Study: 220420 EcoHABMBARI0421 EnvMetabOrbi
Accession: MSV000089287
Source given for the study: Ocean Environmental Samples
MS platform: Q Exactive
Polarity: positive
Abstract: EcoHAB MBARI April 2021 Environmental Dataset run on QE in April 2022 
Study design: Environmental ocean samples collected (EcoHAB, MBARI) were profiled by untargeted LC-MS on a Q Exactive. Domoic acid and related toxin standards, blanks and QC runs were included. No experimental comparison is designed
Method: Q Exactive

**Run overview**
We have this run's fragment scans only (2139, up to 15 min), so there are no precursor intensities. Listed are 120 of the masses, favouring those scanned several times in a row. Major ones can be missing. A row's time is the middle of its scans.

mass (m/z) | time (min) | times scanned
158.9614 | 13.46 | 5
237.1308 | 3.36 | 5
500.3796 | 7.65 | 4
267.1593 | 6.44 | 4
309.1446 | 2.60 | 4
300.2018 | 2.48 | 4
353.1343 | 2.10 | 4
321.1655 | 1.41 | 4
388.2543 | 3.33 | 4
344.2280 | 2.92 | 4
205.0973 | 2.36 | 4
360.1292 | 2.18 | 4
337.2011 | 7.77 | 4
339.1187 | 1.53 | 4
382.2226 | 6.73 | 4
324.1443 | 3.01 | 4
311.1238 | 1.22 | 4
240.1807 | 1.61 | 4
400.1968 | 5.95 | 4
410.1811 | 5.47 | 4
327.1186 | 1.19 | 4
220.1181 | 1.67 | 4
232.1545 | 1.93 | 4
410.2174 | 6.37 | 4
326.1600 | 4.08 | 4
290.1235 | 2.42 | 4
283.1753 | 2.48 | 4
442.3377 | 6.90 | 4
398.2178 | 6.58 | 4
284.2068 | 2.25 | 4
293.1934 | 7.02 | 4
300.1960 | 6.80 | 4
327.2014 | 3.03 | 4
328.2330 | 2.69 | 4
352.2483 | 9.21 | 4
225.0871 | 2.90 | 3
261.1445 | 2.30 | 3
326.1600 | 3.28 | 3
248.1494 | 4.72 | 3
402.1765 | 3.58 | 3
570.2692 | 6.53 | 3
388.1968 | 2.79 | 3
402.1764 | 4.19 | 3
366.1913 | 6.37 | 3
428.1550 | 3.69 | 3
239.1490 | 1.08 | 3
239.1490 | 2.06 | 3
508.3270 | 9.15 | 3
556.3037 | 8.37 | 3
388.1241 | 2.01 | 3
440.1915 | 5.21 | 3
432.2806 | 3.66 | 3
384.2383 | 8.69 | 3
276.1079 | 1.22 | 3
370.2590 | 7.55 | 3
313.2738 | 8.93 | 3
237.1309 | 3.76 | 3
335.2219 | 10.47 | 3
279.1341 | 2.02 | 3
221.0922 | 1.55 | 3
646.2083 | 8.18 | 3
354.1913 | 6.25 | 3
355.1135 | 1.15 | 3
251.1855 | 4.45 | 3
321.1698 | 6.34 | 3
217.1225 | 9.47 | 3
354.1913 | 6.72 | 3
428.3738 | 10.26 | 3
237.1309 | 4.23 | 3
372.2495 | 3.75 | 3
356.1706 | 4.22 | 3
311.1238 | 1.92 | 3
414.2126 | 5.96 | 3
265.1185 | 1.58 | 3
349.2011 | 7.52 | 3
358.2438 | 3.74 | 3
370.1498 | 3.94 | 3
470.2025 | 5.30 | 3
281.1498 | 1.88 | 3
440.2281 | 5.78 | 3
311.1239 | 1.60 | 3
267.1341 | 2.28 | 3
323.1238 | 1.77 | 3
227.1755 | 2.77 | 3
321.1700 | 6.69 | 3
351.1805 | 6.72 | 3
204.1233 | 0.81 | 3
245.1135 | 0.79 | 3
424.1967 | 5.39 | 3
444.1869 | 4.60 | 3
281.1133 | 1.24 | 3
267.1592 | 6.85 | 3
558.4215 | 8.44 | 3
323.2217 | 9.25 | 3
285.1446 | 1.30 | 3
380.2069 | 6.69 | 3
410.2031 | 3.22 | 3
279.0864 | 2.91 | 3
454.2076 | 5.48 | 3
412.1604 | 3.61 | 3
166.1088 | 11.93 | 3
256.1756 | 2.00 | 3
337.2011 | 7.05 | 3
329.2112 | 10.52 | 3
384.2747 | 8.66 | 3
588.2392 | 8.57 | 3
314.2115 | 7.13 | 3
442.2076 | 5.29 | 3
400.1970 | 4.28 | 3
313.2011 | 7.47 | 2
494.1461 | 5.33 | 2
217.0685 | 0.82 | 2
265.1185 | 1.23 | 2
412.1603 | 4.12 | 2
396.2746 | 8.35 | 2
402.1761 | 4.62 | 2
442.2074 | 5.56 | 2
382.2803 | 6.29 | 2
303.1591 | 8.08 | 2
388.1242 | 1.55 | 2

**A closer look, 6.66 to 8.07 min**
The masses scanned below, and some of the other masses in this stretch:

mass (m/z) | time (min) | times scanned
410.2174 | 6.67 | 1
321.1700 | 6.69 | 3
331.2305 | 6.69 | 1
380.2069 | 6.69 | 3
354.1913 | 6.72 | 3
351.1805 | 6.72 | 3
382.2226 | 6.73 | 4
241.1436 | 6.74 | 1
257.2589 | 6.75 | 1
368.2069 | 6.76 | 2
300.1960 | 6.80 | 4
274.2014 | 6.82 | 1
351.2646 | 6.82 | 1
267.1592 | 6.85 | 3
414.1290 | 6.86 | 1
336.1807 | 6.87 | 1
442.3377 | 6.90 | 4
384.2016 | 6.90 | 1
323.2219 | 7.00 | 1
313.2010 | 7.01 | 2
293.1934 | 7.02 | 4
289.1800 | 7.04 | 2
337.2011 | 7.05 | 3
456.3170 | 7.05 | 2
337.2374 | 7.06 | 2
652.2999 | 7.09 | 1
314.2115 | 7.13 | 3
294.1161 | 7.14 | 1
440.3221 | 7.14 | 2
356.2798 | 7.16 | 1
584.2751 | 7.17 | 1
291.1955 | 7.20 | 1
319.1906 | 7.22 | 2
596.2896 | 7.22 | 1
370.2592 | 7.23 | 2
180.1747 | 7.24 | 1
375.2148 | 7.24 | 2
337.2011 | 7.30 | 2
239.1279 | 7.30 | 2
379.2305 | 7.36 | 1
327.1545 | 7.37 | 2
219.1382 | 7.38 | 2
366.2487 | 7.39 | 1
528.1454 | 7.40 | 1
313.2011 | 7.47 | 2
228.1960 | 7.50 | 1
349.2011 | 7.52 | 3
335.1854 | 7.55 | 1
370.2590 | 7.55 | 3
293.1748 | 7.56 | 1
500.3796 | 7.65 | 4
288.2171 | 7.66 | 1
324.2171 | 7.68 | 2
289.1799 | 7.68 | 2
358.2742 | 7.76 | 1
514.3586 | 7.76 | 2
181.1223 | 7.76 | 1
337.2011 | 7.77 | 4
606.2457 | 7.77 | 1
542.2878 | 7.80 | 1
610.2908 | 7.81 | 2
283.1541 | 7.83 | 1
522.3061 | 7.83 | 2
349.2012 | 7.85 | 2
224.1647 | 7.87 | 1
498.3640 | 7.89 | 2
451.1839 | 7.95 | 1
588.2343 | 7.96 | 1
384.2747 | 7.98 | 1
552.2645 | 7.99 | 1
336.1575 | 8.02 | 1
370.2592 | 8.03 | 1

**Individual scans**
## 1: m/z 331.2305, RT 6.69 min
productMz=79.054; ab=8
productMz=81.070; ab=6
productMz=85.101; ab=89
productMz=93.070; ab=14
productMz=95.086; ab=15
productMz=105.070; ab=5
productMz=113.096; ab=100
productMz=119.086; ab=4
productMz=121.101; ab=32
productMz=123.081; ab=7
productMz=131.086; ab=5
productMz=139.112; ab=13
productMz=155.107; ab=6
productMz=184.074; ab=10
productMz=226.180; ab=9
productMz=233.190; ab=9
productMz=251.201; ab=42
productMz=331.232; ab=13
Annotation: Small ions: 155.107 C9H15O2+, 139.112 C9H15O+, 123.081 C8H11O+, 121.101 C9H13+, 113.096 C7H13O+, 95.086 C7H11+, 93.070 C7H9+, 85.101 C6H13+, 81.070 C6H9+, 79.054 C6H7+. Candidate ion formulas, none certain: C18H35O3S+, score 0.37.

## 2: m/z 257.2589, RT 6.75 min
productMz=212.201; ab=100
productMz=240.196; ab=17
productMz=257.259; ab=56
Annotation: Likely N-[3-(dimethylamino)propyl]decanamide, CCCCCCCCCC(=O)NCCCN(C)C (C15H32N2O, [M+H]+). Estimated probability 0.77. Class: Fatty Acyls.
Structure candidates for C15H32N2O [M+H]+, most likely first:
- N-[3-(dimethylamino)propyl]decanamide, CCCCCCCCCC(=O)NCCCN(C)C 0.77
- none of these 0.23
Peaks:
- 257.259 = C15H33N2O+ precursor
- 212.201 = C13H26NO+ (C2H7N lost)

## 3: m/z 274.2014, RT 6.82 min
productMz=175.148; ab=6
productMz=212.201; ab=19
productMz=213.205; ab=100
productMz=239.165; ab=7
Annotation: Ion formula C14H28NO4+; adduct and structure open. This scan alone may not settle the call. Much of the strong signal is not assigned to this ion.

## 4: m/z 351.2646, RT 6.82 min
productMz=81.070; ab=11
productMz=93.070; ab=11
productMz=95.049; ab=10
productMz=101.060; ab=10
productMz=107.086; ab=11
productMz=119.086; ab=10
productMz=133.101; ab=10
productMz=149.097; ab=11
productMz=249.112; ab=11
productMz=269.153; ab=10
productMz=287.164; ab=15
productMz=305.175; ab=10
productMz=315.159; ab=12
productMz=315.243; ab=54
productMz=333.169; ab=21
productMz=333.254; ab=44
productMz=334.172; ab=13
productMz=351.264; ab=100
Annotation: Tentative composition C20H35N2O3+. Estimated probability 0.63.
Peaks:
- 351.264 = C20H35N2O3+ precursor
- 333.254 = C20H33N2O2+ (H2O lost)
- 315.243 = C20H31N2O+ (2 H2O lost)
- 149.097 = C10H13O+
- 133.101 = C10H13+
- 119.086 = C9H11+
- 107.086 = C8H11+
- 101.060 = C5H9O2+
- 95.049 = C6H7O+
- 93.070 = C7H9+
- 81.070 = C6H9+

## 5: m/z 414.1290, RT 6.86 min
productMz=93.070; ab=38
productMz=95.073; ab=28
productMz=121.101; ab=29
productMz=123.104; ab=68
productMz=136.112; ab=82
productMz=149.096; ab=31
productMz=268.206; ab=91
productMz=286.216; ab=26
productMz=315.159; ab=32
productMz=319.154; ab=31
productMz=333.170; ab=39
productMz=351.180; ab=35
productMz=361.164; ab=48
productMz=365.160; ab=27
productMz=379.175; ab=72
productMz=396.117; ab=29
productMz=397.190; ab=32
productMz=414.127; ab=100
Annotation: Small ions: 149.096 C10H13O+, 136.112 C9H14N+, 121.101 C9H13+, 93.070 C7H9+.

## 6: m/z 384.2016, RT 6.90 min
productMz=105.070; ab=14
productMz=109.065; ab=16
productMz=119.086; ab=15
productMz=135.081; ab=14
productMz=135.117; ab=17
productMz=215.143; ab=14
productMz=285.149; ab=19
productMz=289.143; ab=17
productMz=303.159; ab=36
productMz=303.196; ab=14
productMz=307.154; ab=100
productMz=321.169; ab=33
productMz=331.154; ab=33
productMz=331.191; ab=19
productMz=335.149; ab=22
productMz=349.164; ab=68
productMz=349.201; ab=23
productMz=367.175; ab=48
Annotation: Ion C19H30NO7+, likely [M+NH4]+ of C19H26O7; structure open. This scan alone may not settle the call. Estimated probability 0.89.
Peaks:
- 367.175 = C19H27O7+ (NH3 lost)
- 349.164 = C19H25O6+ (H2O + NH3 lost)
- 335.149 = C18H23O6+
- 331.154 = C19H23O5+ (2 H2O + NH3 lost)
- 321.169 = C18H25O5+ (CH5NO2 lost)
- 307.154 = C17H23O5+ (C2H7NO2 lost)
- 303.159 = C18H23O4+
- 289.143 = C17H21O4+
- 285.149 = C18H21O3+
- 215.143 = C15H19O+
- 135.117 = C10H15+
- 135.081 = C9H11O+
- 119.086 = C9H11+
- 109.065 = C7H9O+
- 105.070 = C8H9+

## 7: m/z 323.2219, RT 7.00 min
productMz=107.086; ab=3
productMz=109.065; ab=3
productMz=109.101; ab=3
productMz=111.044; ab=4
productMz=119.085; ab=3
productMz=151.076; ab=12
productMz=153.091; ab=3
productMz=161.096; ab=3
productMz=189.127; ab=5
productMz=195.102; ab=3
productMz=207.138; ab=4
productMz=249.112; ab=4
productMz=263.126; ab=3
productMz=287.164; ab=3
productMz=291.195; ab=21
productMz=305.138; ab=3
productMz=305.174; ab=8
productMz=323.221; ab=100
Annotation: Tentative composition C19H31O4+. Estimated probability 0.84.
Peaks:
- 323.221 = C19H31O4+ precursor
- 291.195 = C18H27O3+ (CH4O lost)
- 207.138 = C13H19O2+
- 195.102 = C11H15O3+
- 189.127 = C13H17O+
- 161.096 = C11H13O+
- 153.091 = C9H13O2+
- 151.076 = C9H11O2+
- 119.085 = C9H11+
- 111.044 = C6H7O2+
- 109.101 = C8H13+
- 109.065 = C7H9O+
- 107.086 = C8H11+

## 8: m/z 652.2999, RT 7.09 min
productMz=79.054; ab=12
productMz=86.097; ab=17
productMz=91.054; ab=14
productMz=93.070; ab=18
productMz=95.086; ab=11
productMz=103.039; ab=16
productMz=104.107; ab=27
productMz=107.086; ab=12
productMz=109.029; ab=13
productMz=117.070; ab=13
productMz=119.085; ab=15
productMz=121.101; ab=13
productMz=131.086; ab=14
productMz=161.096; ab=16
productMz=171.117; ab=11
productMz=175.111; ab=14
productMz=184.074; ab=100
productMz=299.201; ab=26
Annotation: Small ions: 171.117 C13H15+, 131.086 C10H11+, 121.101 C9H13+, 119.085 C9H11+, 117.070 C9H9+, 109.029 C6H5O2+, 107.086 C8H11+, 104.107 C5H14NO+, 103.039 C4H7O3+, 95.086 C7H11+, 93.070 C7H9+, 91.054 C7H7+, 86.097 C5H12N+, 79.054 C6H7+. Possible markers: 104.107 (choline).

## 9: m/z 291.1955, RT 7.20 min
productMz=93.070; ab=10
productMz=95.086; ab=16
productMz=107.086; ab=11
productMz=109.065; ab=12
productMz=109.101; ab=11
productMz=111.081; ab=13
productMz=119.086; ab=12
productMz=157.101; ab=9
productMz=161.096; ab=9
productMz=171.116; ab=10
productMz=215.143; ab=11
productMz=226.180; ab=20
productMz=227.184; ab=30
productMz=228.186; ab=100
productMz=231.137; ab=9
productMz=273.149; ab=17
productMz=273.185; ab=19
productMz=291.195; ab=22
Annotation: Ion formula C18H27O3+; adduct and structure open.

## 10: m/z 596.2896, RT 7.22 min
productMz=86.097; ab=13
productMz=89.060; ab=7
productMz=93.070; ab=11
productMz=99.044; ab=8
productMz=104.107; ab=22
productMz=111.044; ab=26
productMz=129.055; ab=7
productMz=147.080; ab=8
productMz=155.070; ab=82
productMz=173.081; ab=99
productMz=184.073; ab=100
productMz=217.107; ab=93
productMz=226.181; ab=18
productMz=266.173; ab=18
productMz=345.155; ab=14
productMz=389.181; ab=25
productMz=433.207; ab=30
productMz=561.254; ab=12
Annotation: Mass differences fit H2O + NH3 to 561.254. Candidate ion formulas, none certain: C30H46NO9S+, score 0.60. If C30H46NO9S+: fragments: 561.254 C30H41O8S+, 389.181 C18H29O9+, 345.155 C16H25O8+, 226.181 C13H24NO2+, 217.107 C10H17O5+, 173.081 C8H13O4+, 155.070 C8H11O3+, 147.080 C10H11O+, 129.055 C6H9O3+, 111.044 C6H7O2+, 104.107 C5H14NO+, 99.044 C5H7O2+, 93.070 C7H9+, 89.060 C4H9O2+, 86.097 C5H12N+.

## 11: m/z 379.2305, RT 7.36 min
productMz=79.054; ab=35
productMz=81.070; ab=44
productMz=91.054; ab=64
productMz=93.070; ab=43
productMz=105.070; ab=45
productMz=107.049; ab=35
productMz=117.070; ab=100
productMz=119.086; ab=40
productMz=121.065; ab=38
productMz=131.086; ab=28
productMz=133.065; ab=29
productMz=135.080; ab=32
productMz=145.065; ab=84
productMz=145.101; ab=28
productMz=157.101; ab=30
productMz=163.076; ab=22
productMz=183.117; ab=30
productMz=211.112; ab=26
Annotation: Candidate ion formulas, none certain: C22H35O3S+, score 0.88. If C22H35O3S+: assigned ions: 183.117 C14H15+, 163.076 C10H11O2+, 157.101 C12H13+, 145.101 C11H13+, 145.065 C10H9O+, 135.080 C9H11O+, 133.065 C9H9O+, 131.086 C10H11+, 121.065 C8H9O+, 119.086 C9H11+, 117.070 C9H9+, 107.049 C7H7O+, 105.070 C8H9+, 93.070 C7H9+, 91.054 C7H7+, 81.070 C6H9+, 79.054 C6H7+.

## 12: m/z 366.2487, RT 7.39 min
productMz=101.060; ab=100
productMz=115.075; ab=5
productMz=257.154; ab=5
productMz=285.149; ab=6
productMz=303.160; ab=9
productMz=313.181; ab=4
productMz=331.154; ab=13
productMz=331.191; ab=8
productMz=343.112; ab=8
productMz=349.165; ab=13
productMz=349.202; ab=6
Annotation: Tentative composition C17H36NO7+. This spectrum alone may not be enough to confirm it. Estimated probability 0.65.
Peaks:
- 115.075 = C6H11O2+
- 101.060 = C5H9O2+

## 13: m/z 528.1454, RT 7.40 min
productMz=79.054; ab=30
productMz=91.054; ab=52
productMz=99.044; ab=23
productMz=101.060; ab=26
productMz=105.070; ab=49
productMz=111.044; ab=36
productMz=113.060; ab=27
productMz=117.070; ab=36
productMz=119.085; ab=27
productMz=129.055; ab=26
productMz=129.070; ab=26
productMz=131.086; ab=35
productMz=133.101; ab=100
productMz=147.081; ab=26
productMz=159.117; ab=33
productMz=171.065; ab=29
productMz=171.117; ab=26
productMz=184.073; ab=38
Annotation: Small ions: 171.117 C13H15+, 171.065 C8H11O4+, 159.117 C12H15+, 133.101 C10H13+, 131.086 C10H11+, 129.070 C10H9+, 129.055 C6H9O3+, 119.085 C9H11+, 117.070 C9H9+, 113.060 C6H9O2+, 111.044 C6H7O2+, 105.070 C8H9+, 101.060 C5H9O2+, 99.044 C5H7O2+, 91.054 C7H7+, 79.054 C6H7+. Possible markers: 91.054 (benzyl or tropylium).

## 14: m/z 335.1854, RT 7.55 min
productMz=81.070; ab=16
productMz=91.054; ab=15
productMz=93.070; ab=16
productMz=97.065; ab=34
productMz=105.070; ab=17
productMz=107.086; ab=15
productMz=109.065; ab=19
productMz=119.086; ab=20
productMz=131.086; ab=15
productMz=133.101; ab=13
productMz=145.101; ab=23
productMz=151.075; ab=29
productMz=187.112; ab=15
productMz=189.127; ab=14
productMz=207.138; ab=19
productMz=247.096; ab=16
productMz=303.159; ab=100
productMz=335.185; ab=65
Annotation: Ion formula C19H27O5+; adduct and structure open. Estimated probability 0.99.
Peaks:
- 335.185 = C19H27O5+ precursor
- 303.159 = C18H23O4+ (CH4O lost)
- 247.096 = C14H15O4+ (C5H12O lost)
- 207.138 = C13H19O2+
- 189.127 = C13H17O+
- 187.112 = C13H15O+
- 151.075 = C9H11O2+
- 145.101 = C11H13+
- 133.101 = C10H13+
- 131.086 = C10H11+
- 119.086 = C9H11+
- 109.065 = C7H9O+
- 107.086 = C8H11+
- 105.070 = C8H9+
- 97.065 = C6H9O+
- 93.070 = C7H9+
- 91.054 = C7H7+
- 81.070 = C6H9+

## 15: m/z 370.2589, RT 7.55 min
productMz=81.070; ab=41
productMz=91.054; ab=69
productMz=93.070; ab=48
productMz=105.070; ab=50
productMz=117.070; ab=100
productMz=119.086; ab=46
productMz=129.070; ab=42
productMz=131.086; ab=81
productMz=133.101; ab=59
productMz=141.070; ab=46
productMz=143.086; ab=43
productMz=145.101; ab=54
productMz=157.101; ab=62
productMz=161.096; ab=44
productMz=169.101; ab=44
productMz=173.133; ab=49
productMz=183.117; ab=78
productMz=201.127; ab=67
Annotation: Ion formula C20H36NO5+; adduct and structure open. Estimated probability 1.00.
Peaks:
- 201.127 = C14H17O+
- 183.117 = C14H15+
- 173.133 = C13H17+
- 169.101 = C13H13+
- 161.096 = C11H13O+
- 157.101 = C12H13+
- 145.101 = C11H13+
- 143.086 = C11H11+
- 141.070 = C11H9+
- 133.101 = C10H13+
- 131.086 = C10H11+
- 129.070 = C10H9+
- 119.086 = C9H11+
- 117.070 = C9H9+
- 105.070 = C8H9+
- 93.070 = C7H9+
- 91.054 = C7H7+
- 81.070 = C6H9+

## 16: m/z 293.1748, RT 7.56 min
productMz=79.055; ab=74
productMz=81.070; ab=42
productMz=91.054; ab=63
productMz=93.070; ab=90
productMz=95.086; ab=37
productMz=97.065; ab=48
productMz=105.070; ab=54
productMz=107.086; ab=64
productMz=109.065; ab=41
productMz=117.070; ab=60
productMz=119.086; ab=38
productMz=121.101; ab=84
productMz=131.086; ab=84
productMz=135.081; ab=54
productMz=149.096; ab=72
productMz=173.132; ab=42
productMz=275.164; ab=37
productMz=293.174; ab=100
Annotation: Ion formula C17H25O4+; adduct and structure open. Estimated probability 1.00.
Peaks:
- 293.174 = C17H25O4+ precursor
- 275.164 = C17H23O3+ (H2O lost)
- 173.132 = C13H17+
- 149.096 = C10H13O+
- 135.081 = C9H11O+
- 131.086 = C10H11+
- 121.101 = C9H13+
- 119.086 = C9H11+
- 117.070 = C9H9+
- 109.065 = C7H9O+
- 107.086 = C8H11+
- 105.070 = C8H9+
- 97.065 = C6H9O+
- 95.086 = C7H11+
- 93.070 = C7H9+
- 91.054 = C7H7+
- 81.070 = C6H9+
- 79.055 = C6H7+

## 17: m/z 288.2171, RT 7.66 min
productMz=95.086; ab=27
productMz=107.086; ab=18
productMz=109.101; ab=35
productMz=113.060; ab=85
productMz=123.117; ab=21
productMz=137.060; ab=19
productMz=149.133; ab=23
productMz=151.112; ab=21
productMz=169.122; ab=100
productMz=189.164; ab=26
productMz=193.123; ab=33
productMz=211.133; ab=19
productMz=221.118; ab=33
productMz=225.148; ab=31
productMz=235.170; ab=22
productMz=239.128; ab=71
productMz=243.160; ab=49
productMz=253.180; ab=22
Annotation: Ion C15H30NO4+, likely [M+NH4]+ of C15H26O4; structure open. Estimated probability 0.87.
Peaks:
- 253.180 = C15H25O3+ (H2O + NH3 lost)
- 243.160 = C13H23O4+ (C2H7N lost)
- 235.170 = C15H23O2+ (2 H2O + NH3 lost)
- 225.148 = C13H21O3+
- 211.133 = C12H19O3+
- 193.123 = C12H17O2+
- 189.164 = C14H21+
- 169.122 = C10H17O2+
- 151.112 = C10H15O+
- 149.133 = C11H17+
- 137.060 = C8H9O2+
- 123.117 = C9H15+
- 113.060 = C6H9O2+
- 109.101 = C8H13+
- 107.086 = C8H11+
- 95.086 = C7H11+

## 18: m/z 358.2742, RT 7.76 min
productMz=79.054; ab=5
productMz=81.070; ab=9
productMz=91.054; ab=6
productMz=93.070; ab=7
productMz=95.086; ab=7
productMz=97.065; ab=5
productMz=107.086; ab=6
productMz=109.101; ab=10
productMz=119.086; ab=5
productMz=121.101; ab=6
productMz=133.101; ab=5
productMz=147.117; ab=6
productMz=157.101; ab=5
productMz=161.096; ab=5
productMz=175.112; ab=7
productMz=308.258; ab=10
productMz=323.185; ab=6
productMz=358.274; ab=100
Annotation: Tentative composition C23H36NO2+. Estimated probability 0.63.
Peaks:
- 358.274 = C23H36NO2+ precursor
- 308.258 = C19H34NO2+ (C4H2 lost)
- 175.112 = C12H15O+
- 161.096 = C11H13O+
- 157.101 = C12H13+
- 147.117 = C11H15+
- 133.101 = C10H13+
- 121.101 = C9H13+
- 119.086 = C9H11+
- 109.101 = C8H13+
- 107.086 = C8H11+
- 97.065 = C6H9O+
- 95.086 = C7H11+
- 93.070 = C7H9+
- 91.054 = C7H7+
- 81.070 = C6H9+
- 79.054 = C6H7+

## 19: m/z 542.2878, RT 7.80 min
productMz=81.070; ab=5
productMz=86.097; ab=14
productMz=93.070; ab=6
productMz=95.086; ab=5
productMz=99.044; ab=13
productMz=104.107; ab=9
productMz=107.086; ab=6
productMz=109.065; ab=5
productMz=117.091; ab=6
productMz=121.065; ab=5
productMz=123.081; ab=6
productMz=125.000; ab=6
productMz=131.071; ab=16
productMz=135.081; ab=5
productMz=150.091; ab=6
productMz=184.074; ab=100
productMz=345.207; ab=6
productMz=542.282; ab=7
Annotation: Small ions: 150.091 C9H12NO+, 131.071 C6H11O3+, 123.081 C8H11O+, 117.091 C6H13O2+, 109.065 C7H9O+, 107.086 C8H11+, 104.107 C5H14NO+, 99.044 C5H7O2+, 93.070 C7H9+, 86.097 C5H12N+. Candidate ion formulas, none certain: C27H45NO8P+, score 0.37.

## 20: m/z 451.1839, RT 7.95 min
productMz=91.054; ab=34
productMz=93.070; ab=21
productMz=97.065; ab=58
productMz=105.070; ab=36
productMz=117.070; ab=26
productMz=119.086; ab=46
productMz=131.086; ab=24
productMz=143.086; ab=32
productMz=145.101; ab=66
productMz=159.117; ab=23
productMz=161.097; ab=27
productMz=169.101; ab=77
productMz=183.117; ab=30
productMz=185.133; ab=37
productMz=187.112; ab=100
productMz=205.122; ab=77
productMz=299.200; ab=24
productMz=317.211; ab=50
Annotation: Small ions: 169.101 C13H13+, 159.117 C12H15+, 145.101 C11H13+, 143.086 C11H11+, 131.086 C10H11+, 119.086 C9H11+, 117.070 C9H9+, 105.070 C8H9+, 97.065 C6H9O+, 93.070 C7H9+, 91.054 C7H7+. Possible markers: 91.054 (benzyl or tropylium).

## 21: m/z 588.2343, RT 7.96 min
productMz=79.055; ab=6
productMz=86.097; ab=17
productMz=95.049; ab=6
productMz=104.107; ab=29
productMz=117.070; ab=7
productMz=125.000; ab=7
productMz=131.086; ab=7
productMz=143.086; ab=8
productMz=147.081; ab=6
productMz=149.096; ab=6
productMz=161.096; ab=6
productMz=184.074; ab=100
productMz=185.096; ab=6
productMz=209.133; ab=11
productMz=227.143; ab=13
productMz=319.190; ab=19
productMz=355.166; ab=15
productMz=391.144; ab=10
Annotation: Candidate ion formulas, none certain: C23H44NO12P2+, score 0.51; C32H34N3O8+, score 0.31. If C23H44NO12P2+: assigned product ions: 391.144 C17H29O6P2+, 355.166 C18H28O5P+, 319.190 C19H27O4+, 227.143 C16H19O+, 209.133 C16H17+, 185.096 C13H13O+, 184.074 C5H15NO4P+, 161.096 C11H13O+, 149.096 C10H13O+, 147.081 C10H11O+, 143.086 C11H11+, 131.086 C10H11+, 125.000 C2H6O4P+, 117.070 C9H9+, 104.107 C5H14NO+, 95.049 C6H7O+, 86.097 C5H12N+, 79.055 C6H7+.

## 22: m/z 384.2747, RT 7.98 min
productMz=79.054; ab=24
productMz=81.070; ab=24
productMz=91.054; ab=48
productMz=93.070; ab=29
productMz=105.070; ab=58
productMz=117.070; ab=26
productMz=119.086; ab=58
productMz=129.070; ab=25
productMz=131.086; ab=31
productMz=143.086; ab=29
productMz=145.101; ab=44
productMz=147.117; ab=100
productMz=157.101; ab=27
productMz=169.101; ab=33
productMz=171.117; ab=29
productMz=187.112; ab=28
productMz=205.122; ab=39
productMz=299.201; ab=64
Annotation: Ion C21H38NO5+, likely [M+NH4]+ of C21H34O5; structure open. Estimated probability 0.99.
Peaks:
- 299.201 = C20H27O2+
- 205.122 = C13H17O2+
- 187.112 = C13H15O+
- 171.117 = C13H15+
- 169.101 = C13H13+
- 157.101 = C12H13+
- 147.117 = C11H15+
- 145.101 = C11H13+
- 143.086 = C11H11+
- 131.086 = C10H11+
- 129.070 = C10H9+
- 119.086 = C9H11+
- 117.070 = C9H9+
- 105.070 = C8H9+
- 93.070 = C7H9+
- 91.054 = C7H7+
- 81.070 = C6H9+
- 79.054 = C6H7+

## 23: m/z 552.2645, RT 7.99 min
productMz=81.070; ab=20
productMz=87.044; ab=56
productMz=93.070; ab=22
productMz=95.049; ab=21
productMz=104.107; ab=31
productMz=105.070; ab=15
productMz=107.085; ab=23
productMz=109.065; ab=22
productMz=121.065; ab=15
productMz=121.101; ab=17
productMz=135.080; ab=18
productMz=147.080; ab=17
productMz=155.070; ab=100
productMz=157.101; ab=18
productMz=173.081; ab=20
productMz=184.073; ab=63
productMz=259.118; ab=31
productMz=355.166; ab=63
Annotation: Small ions: 173.081 C8H13O4+, 157.101 C12H13+, 155.070 C8H11O3+, 147.080 C10H11O+, 135.080 C9H11O+, 121.101 C9H13+, 121.065 C8H9O+, 109.065 C7H9O+, 107.085 C8H11+, 105.070 C8H9+, 104.107 C5H14NO+, 95.049 C6H7O+, 93.070 C7H9+, 87.044 C4H7O2+, 81.070 C6H9+. Possible markers: 104.107 (choline).

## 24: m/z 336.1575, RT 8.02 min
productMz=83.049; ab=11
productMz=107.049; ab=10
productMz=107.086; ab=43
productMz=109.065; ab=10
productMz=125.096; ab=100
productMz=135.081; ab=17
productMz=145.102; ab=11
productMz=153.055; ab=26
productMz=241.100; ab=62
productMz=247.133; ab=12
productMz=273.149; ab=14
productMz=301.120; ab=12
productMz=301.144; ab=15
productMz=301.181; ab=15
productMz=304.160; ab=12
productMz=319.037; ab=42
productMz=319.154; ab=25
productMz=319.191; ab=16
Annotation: Reads as calcium adduct ion (CaC13H27N3O3Na+). Estimated probability 0.57.

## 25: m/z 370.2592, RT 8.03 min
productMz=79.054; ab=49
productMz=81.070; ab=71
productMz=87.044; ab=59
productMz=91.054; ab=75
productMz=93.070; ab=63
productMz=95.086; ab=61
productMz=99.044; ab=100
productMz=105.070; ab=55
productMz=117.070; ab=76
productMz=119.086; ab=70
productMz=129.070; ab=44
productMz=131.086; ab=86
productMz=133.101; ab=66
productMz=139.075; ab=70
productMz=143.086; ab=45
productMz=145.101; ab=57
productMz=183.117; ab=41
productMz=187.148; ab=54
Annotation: Ion formula C20H36NO5+; adduct and structure open. Estimated probability 1.00.
Peaks:
- 187.148 = C14H19+
- 183.117 = C14H15+
- 145.101 = C11H13+
- 143.086 = C11H11+
- 139.075 = C8H11O2+
- 133.101 = C10H13+
- 131.086 = C10H11+
- 129.070 = C10H9+
- 119.086 = C9H11+
- 117.070 = C9H9+
- 105.070 = C8H9+
- 99.044 = C5H7O2+
- 95.086 = C7H11+
- 93.070 = C7H9+
- 91.054 = C7H7+
- 87.044 = C4H7O2+
- 81.070 = C6H9+
- 79.054 = C6H7+

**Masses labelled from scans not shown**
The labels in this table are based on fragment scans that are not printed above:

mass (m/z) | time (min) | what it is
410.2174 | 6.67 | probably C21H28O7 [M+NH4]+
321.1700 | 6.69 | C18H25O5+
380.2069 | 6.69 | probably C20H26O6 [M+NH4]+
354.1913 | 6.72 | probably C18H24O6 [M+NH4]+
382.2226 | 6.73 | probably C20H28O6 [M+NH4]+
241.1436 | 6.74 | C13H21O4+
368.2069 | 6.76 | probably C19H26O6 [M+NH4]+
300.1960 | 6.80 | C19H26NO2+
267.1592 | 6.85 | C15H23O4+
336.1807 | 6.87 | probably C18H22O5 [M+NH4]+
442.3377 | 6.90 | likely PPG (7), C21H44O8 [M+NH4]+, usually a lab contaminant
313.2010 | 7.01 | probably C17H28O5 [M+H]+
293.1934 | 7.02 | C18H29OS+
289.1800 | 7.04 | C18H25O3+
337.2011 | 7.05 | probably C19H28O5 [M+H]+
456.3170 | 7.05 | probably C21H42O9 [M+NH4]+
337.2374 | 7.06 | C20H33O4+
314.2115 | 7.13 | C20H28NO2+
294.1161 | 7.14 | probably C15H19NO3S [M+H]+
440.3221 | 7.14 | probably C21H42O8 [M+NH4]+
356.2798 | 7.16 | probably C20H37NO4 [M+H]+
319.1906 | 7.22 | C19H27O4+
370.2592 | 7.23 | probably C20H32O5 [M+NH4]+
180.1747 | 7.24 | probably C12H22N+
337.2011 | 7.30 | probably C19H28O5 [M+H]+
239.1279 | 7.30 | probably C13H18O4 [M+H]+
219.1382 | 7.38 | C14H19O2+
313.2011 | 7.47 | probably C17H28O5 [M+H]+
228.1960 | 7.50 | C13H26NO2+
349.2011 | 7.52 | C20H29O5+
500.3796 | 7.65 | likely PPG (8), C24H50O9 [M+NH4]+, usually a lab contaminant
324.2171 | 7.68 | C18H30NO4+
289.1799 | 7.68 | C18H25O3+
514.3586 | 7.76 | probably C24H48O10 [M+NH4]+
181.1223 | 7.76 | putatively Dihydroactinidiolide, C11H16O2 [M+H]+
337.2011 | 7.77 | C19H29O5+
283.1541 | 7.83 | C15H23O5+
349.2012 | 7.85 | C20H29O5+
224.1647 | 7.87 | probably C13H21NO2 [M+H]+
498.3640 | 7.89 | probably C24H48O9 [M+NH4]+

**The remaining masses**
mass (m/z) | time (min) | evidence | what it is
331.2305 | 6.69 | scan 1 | no label
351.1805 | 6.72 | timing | probably [M+H]+ of the molecule that gives 368.2069 (C19H26O6)
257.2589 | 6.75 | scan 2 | likely N-[3-(dimethylamino)propyl]decanamide, C15H32N2O [M+H]+, usually a lab contaminant
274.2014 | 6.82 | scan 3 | probably C14H28NO4+ (the spectrum may be mixed)
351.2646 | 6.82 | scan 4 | tentatively C20H35N2O3+
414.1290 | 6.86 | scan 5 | no label
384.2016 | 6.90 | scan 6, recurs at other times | probably C19H26O7 [M+NH4]+ (perhaps background, or a peak's tail)
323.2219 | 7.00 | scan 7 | tentatively C19H31O4+
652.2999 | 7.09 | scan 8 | no label
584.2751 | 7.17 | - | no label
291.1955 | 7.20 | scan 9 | probably C18H27O3+
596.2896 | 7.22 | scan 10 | no label
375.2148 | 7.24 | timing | probably [M+Na]+ of the molecule that gives 370.2592 (C20H32O5)
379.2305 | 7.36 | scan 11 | no label
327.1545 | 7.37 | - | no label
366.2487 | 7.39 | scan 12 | tentatively C17H36NO7+
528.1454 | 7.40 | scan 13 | no label
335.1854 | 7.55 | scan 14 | C19H27O5+
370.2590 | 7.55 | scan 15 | C20H36NO5+
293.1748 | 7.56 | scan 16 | C17H25O4+
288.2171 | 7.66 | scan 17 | probably C15H26O4 [M+NH4]+
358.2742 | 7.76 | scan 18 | tentatively C23H36NO2+
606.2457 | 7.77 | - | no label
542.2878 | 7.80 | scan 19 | no label
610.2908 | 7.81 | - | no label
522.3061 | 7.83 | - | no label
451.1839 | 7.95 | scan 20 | no label
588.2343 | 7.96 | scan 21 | no label
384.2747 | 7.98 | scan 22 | probably C21H34O5 [M+NH4]+
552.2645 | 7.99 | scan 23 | no label
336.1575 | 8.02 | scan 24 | probably a calcium adduct ion
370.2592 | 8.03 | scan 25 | C20H36NO5+

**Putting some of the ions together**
- At 6.76 min, 2 masses probably come from one molecule, C19H26O6: 368.2069 [M+NH4]+ and 351.1805 [M+H]+.
- At 7.23 min, 2 masses probably come from one molecule, C20H32O5: 370.2592 [M+NH4]+ and 375.2148 [M+Na]+.